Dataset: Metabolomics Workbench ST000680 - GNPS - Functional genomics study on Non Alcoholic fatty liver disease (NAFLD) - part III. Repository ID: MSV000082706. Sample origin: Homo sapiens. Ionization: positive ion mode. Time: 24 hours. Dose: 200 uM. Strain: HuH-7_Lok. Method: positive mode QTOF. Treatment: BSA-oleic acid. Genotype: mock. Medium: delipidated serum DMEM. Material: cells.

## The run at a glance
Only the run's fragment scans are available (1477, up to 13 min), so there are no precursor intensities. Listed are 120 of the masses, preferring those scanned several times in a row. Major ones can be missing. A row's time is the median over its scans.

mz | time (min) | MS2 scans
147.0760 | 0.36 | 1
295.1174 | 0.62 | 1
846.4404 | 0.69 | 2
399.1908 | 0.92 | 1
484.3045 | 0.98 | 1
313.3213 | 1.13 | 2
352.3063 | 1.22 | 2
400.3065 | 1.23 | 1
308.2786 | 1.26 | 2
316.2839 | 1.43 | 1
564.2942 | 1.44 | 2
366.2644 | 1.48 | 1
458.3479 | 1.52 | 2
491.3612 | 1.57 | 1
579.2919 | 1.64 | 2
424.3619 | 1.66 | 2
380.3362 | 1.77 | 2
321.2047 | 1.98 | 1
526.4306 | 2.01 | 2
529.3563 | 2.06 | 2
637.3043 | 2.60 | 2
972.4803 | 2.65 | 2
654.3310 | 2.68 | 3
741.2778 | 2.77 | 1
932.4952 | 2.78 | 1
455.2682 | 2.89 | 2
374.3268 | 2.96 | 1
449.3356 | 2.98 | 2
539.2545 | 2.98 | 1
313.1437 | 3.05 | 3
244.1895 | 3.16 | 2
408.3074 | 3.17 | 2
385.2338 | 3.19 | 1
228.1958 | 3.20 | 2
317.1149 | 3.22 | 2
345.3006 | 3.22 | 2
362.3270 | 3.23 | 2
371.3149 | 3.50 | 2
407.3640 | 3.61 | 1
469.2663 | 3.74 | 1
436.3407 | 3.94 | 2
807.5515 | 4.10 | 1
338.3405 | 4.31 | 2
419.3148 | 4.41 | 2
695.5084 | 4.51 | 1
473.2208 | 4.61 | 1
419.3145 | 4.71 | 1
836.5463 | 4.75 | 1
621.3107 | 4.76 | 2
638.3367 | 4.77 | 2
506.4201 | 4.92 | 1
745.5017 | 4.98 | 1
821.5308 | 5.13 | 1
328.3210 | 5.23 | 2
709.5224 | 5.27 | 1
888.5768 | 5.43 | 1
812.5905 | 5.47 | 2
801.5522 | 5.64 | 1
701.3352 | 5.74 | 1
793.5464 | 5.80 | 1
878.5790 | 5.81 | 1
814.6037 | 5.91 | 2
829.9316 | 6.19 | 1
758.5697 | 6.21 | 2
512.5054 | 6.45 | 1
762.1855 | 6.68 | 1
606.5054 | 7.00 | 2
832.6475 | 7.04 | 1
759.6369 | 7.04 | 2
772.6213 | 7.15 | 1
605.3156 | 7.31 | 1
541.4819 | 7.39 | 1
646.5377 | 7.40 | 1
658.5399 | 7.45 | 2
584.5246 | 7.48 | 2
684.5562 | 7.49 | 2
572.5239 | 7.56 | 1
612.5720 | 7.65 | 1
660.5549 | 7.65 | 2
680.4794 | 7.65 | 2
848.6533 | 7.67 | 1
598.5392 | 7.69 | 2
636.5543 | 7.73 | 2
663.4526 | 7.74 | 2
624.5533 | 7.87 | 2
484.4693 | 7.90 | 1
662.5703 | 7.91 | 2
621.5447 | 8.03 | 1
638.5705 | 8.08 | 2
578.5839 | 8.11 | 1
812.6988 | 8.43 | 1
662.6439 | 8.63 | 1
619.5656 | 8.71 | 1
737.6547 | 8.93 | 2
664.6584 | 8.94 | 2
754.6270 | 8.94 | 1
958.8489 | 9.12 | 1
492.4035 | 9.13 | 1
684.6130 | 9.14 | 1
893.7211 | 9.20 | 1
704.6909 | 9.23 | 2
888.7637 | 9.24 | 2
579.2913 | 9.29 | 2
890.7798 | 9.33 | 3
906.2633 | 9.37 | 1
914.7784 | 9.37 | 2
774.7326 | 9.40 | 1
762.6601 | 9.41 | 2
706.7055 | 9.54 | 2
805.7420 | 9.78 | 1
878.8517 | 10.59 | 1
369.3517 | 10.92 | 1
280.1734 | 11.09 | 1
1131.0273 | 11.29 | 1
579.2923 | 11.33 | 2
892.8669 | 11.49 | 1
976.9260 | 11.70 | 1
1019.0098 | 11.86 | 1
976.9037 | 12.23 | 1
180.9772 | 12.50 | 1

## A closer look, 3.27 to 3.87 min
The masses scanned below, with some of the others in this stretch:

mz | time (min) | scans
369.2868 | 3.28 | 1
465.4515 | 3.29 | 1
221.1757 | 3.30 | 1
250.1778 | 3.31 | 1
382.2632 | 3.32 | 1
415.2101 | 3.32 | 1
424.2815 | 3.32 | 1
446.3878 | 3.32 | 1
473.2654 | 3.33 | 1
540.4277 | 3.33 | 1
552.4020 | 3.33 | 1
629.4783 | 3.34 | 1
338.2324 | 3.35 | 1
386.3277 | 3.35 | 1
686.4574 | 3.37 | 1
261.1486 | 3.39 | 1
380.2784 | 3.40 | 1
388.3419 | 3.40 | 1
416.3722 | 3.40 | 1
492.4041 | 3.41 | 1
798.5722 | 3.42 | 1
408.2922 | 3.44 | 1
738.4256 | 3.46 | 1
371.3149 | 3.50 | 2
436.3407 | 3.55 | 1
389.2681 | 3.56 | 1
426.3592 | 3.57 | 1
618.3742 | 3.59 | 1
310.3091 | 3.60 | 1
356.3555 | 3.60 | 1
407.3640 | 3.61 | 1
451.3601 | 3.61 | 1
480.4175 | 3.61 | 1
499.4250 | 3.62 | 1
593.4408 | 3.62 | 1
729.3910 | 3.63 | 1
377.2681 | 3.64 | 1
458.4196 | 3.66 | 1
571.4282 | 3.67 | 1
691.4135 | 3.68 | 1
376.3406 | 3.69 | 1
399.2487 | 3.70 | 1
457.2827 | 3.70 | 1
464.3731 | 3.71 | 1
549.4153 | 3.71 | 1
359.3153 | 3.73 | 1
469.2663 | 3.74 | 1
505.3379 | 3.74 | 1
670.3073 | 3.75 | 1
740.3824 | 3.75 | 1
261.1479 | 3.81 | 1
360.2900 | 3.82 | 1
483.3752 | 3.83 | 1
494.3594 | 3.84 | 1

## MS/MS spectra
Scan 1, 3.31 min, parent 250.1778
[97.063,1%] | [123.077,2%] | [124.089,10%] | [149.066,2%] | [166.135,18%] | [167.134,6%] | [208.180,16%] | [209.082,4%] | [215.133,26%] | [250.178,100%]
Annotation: Composition C13H25NNaO2+; not identified further. Another ion of the same compound would help confirm this.

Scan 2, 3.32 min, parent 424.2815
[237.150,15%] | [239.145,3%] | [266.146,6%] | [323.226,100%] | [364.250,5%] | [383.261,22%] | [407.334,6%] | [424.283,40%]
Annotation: Candidate ion formulas, none certain: C27H38NO3+ 0.12. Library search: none.

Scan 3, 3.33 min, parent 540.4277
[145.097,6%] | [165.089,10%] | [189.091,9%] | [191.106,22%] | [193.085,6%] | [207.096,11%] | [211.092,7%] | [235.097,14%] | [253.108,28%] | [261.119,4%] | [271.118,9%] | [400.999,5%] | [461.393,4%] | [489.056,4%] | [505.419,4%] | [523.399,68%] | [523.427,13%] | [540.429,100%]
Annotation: Ion formula probably C31H58NO6+.
Assigned peaks: 540.429 = precursor | 523.427 = C31H57NO5+• | 523.399 = C31H55O6+ | 271.118 = C13H19O6+ | 253.108 = C13H17O5+ | 235.097 = C13H15O4+ | 193.085 = C11H13O3+ | 191.106 = C12H15O2+ | 189.091 = C12H13O2+

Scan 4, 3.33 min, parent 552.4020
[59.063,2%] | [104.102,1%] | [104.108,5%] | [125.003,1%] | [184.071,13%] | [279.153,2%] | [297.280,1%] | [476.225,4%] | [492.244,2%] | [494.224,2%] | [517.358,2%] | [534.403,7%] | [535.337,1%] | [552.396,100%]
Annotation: LPC 20:0, C28H58NO7P, [M+H]+; lysophosphatidylcholine by its class-specific fragments. The spectrum gives chain length, not branching or attachment site.
Assigned peaks: 552.396 = precursor | 297.280 = C19H37O2+ | 104.108 = C5H14NO+

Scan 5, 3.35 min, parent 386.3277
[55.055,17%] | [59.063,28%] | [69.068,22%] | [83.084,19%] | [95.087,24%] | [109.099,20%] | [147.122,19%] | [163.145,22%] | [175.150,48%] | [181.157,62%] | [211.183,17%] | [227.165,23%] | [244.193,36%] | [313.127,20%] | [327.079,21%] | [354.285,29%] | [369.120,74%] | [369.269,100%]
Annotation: Ion formula probably C22H44NO4+. This scan alone may not settle the call.

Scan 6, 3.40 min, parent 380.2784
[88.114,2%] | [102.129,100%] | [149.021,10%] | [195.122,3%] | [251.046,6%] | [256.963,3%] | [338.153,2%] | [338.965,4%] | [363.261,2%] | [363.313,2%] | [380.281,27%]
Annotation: Low-mass fragments fit 102.129 C6H16N+. Candidate ion formulas, none certain: C22H38NO4+ 0.29. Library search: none.

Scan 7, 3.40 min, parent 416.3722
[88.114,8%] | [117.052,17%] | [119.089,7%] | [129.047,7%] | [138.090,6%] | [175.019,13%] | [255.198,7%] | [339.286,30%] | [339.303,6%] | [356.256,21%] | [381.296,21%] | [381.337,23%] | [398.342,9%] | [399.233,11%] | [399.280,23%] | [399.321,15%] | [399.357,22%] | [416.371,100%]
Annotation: Ion formula probably C24H50NO4+.

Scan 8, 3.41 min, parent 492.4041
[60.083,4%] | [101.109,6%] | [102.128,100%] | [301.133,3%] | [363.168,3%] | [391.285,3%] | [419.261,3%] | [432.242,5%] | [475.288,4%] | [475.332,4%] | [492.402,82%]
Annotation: Ion formula probably C30H54NO4+. This scan alone may not settle the call.

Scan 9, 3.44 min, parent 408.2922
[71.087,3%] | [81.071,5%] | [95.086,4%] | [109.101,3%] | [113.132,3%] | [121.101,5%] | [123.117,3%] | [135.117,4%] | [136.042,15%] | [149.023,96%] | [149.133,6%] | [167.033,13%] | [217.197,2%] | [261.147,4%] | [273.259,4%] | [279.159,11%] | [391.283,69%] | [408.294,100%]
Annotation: Ion formula probably C24H42NO2S+. Much of the strong signal is not assigned to this ion.

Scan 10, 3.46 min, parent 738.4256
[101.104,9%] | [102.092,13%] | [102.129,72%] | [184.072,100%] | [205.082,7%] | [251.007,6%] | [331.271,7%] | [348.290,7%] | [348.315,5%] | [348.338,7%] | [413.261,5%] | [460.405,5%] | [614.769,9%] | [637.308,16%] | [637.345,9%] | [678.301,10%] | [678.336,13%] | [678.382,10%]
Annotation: Low-mass fragments fit 102.129 C6H16N+, 102.092 C5H12NO+. No confident formula. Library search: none.

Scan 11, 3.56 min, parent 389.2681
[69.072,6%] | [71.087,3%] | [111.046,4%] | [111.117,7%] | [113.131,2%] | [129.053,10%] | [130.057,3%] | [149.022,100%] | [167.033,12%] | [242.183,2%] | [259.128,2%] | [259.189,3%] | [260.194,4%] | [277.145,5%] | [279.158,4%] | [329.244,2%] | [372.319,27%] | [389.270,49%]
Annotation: Candidate ion formulas, none certain: C24H37O4+ 0.57. Under C24H37O4+: assigned product ions: 279.158 C16H23O4+, 277.145 C16H21O4+, 167.033 C8H7O4+, 149.022 C8H5O3+, 111.117 C8H15+. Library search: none.

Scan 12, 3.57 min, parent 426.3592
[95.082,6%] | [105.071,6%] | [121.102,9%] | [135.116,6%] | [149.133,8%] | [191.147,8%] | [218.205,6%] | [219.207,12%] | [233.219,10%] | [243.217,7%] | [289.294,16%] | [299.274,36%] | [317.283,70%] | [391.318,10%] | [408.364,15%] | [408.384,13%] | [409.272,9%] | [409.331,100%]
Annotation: Candidate ion formulas, none certain: C25H48NO4+ 0.63. Under C25H48NO4+: assigned product ions: 409.331 C25H45O4+, 391.318 C25H43O3+, 317.283 C22H37O+, 299.274 C22H35+, 149.133 C11H17+, 135.116 C10H15+, 105.071 C8H9+. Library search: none.

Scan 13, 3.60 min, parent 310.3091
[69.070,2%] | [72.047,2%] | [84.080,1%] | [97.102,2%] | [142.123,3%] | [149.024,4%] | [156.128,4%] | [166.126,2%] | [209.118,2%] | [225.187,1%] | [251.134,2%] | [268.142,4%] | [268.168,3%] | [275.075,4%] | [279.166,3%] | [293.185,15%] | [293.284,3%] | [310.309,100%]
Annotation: Precursor loses NH3 to 293.284. Low-mass fragments fit 97.102 C7H13+, 84.080 C5H10N+, 69.070 C5H9+. No confident formula. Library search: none.

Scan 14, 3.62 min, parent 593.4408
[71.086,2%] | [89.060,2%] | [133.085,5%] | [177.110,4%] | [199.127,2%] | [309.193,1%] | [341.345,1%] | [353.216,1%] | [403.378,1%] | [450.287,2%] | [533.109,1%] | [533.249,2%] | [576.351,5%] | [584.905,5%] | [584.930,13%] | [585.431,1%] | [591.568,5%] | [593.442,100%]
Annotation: Ion formula probably C35H61O7+.

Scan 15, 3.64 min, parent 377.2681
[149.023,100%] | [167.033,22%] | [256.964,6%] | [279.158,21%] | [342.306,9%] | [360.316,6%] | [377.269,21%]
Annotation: Likely formula C23H36O4 ([M+H]+, ion C23H37O4+). Likely class: Benzene and substituted derivatives.
Assigned peaks: 377.269 = precursor | 279.158 = C16H23O4+ | 167.033 = C8H7O4+ | 149.023 = C8H5O3+
Possible structures for C23H36O4 [M+H]+ (probability): 2-O-heptan-2-yl 1-O-octyl benzene-1,2-dicarboxylate, CCCCCCCCOC(=O)c1ccccc1C(=O)OC(C)CCCCC 0.21 | CCCCCCCCOC(=O)c1ccccc1C(=O)OC(C)CCC(C)C 0.10 | CCCCCCCCOC(=O)c1ccccc1C(=O)OC(C(C)C)C(C)C 0.05 | 2-pentadecoxycarbonylbenzoic acid, CCCCCCCCCCCCCCCOC(=O)c1ccccc1C(=O)O 0.05 | other 0.59

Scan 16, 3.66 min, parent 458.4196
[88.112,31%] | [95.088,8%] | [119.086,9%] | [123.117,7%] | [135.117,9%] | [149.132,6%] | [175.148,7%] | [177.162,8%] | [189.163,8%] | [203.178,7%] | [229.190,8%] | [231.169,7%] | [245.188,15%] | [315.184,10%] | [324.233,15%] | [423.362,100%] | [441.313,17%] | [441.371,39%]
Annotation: Low-mass fragments fit 149.132 C11H17+, 135.117 C10H15+, 123.117 C9H15+, 119.086 C9H11+, 88.112 C5H14N+. No confident formula. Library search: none.

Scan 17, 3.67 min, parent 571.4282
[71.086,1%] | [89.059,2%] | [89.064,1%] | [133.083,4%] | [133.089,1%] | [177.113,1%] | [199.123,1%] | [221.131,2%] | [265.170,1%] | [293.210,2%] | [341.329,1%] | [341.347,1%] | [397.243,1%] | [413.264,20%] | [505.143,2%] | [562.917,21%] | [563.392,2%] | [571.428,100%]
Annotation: Low-mass fragments fit 89.059 C4H9O2+, 71.086 C5H11+. No confident formula. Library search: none.

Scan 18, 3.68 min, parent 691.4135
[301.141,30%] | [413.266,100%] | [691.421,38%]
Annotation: Ion formula probably C40H60NaO8+. This scan alone may not settle the call.
Assigned peaks: 691.421 = precursor | 301.141 = C16H22NaO4+

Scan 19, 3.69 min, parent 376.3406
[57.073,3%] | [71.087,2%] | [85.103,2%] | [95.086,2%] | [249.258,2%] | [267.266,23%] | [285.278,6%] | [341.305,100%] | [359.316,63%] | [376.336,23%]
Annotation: Likely formula C21H42O4 ([M+NH4]+, ion C21H46NO4+).
Assigned peaks: 359.316 = C21H43O4+ | 341.305 = C21H41O3+ | 285.278 = C18H37O2+ | 267.266 = C18H35O+

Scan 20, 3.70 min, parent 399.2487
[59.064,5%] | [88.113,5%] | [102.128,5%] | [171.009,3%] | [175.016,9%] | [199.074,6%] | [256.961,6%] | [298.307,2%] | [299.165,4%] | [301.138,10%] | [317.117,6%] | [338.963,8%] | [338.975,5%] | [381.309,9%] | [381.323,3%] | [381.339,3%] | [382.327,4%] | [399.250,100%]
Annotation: Elutes with scan 15, and the two masses fit one molecule, C23H36O4, as [M+H]+ there and [M+Na]+ here. That would make the ion C23H36NaO4+.

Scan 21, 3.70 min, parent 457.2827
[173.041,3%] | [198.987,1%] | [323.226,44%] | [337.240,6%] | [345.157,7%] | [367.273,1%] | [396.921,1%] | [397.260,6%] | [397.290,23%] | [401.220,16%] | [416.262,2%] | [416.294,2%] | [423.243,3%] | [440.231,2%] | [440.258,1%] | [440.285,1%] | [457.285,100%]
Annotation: Precursor loses C4H8 to 401.220, C2H4O2 to 397.260. No confident formula. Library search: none.

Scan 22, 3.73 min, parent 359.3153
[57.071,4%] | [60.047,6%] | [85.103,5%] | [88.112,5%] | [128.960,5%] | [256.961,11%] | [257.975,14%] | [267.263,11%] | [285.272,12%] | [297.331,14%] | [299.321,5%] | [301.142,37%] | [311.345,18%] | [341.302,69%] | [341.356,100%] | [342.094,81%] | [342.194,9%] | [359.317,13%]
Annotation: Appears at about the same time as scan 19, and the two masses fit one molecule, C21H42O4, as [M+NH4]+ there and [M+H]+ here. That would make the ion C21H43O4+.

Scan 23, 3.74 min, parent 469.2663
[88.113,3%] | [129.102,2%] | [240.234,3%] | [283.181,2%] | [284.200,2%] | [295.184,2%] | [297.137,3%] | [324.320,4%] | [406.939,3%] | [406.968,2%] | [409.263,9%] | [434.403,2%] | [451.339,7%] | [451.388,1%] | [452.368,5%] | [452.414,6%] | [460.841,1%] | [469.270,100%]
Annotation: Low-mass fragments fit 88.113 C5H14N+. No confident formula. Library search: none.

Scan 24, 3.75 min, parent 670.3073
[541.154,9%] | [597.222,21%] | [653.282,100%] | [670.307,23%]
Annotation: Precursor loses NH3 to 653.282. Candidate ion formulas, none certain: C32H48NO14+ 0.64. The first would be C32H44O14 as [M+NH4]+. Under C32H48NO14+: assigned ions: 653.282 C32H45O14+, 597.222 C28H37O14+, 541.154 C24H29O14+. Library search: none.

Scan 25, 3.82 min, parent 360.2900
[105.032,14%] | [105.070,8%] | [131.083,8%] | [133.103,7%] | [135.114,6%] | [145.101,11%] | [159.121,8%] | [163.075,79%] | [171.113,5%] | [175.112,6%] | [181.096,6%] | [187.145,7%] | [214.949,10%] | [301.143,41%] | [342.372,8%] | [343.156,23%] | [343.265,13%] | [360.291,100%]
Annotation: Precursor loses NH3 to 343.265. Low-mass fragments fit 145.101 C11H13+, 105.070 C8H9+. No confident formula. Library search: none.

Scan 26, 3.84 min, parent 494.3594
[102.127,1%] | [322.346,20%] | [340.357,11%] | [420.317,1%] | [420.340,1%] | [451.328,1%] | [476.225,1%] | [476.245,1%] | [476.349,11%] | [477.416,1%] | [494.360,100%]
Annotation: Lipid LPE O-20:1 (C25H52NO6P, [M+H]+); chains and positions are not fixed.
Assigned peaks: 494.360 = precursor | 476.349 = C25H51NO5P+ | 340.357 = C22H46NO+ | 322.346 = C22H44N+

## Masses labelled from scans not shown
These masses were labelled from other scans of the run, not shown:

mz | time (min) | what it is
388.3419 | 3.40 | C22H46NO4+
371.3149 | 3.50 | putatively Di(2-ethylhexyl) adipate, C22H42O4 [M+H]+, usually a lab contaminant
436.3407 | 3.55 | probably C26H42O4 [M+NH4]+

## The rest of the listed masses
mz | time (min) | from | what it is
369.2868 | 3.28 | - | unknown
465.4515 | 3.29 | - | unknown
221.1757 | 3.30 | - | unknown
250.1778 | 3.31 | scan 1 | probably C13H25NNaO2+
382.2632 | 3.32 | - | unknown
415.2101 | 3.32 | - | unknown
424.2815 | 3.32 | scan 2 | unknown
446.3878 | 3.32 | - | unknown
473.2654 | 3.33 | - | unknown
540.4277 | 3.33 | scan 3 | tentatively C31H58NO6+
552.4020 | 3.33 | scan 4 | LPC 20:0, C28H58NO7P [M+H]+
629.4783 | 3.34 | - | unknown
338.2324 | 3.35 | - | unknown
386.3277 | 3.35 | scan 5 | tentatively C22H44NO4+
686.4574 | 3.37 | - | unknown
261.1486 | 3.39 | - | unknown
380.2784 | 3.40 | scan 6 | unknown
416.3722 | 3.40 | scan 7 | tentatively C24H50NO4+
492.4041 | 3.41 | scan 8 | tentatively C30H54NO4+
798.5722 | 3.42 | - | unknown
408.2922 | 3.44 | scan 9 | tentatively C24H42NO2S+ (the spectrum may be mixed)
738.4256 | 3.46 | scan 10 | unknown
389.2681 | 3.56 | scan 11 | unknown
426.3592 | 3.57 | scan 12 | unknown
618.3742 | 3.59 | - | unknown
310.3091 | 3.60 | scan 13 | unknown
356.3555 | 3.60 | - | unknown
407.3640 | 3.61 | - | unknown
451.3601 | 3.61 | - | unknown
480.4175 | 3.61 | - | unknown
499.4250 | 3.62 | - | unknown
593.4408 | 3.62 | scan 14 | tentatively C35H61O7+
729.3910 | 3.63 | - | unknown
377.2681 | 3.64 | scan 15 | probably C23H36O4 [M+H]+
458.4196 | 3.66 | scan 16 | unknown
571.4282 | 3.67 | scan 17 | unknown
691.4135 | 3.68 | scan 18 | tentatively C40H60NaO8+
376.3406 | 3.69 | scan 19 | probably C21H42O4 [M+NH4]+
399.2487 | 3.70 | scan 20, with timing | probably [M+Na]+ of the molecule that gives 377.2681 (C23H36O4)
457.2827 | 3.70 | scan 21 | unknown
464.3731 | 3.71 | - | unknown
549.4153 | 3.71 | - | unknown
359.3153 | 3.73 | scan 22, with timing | probably [M+H]+ of the molecule that gives 376.3406 (C21H42O4)
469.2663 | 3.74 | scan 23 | unknown
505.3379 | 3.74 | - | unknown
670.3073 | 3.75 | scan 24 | unknown
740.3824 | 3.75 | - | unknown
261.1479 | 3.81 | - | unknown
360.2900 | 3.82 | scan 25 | unknown
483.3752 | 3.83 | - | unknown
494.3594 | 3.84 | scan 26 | LPE O-20:1, C25H52NO6P [M+H]+

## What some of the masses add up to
- At 3.64 min, 2 masses probably come from one molecule, C23H36O4: 377.2681 [M+H]+ and 399.2487 [M+Na]+.
- At 3.69 min, 2 masses probably come from one molecule, C21H42O4: 376.3406 [M+NH4]+ and 359.3153 [M+H]+.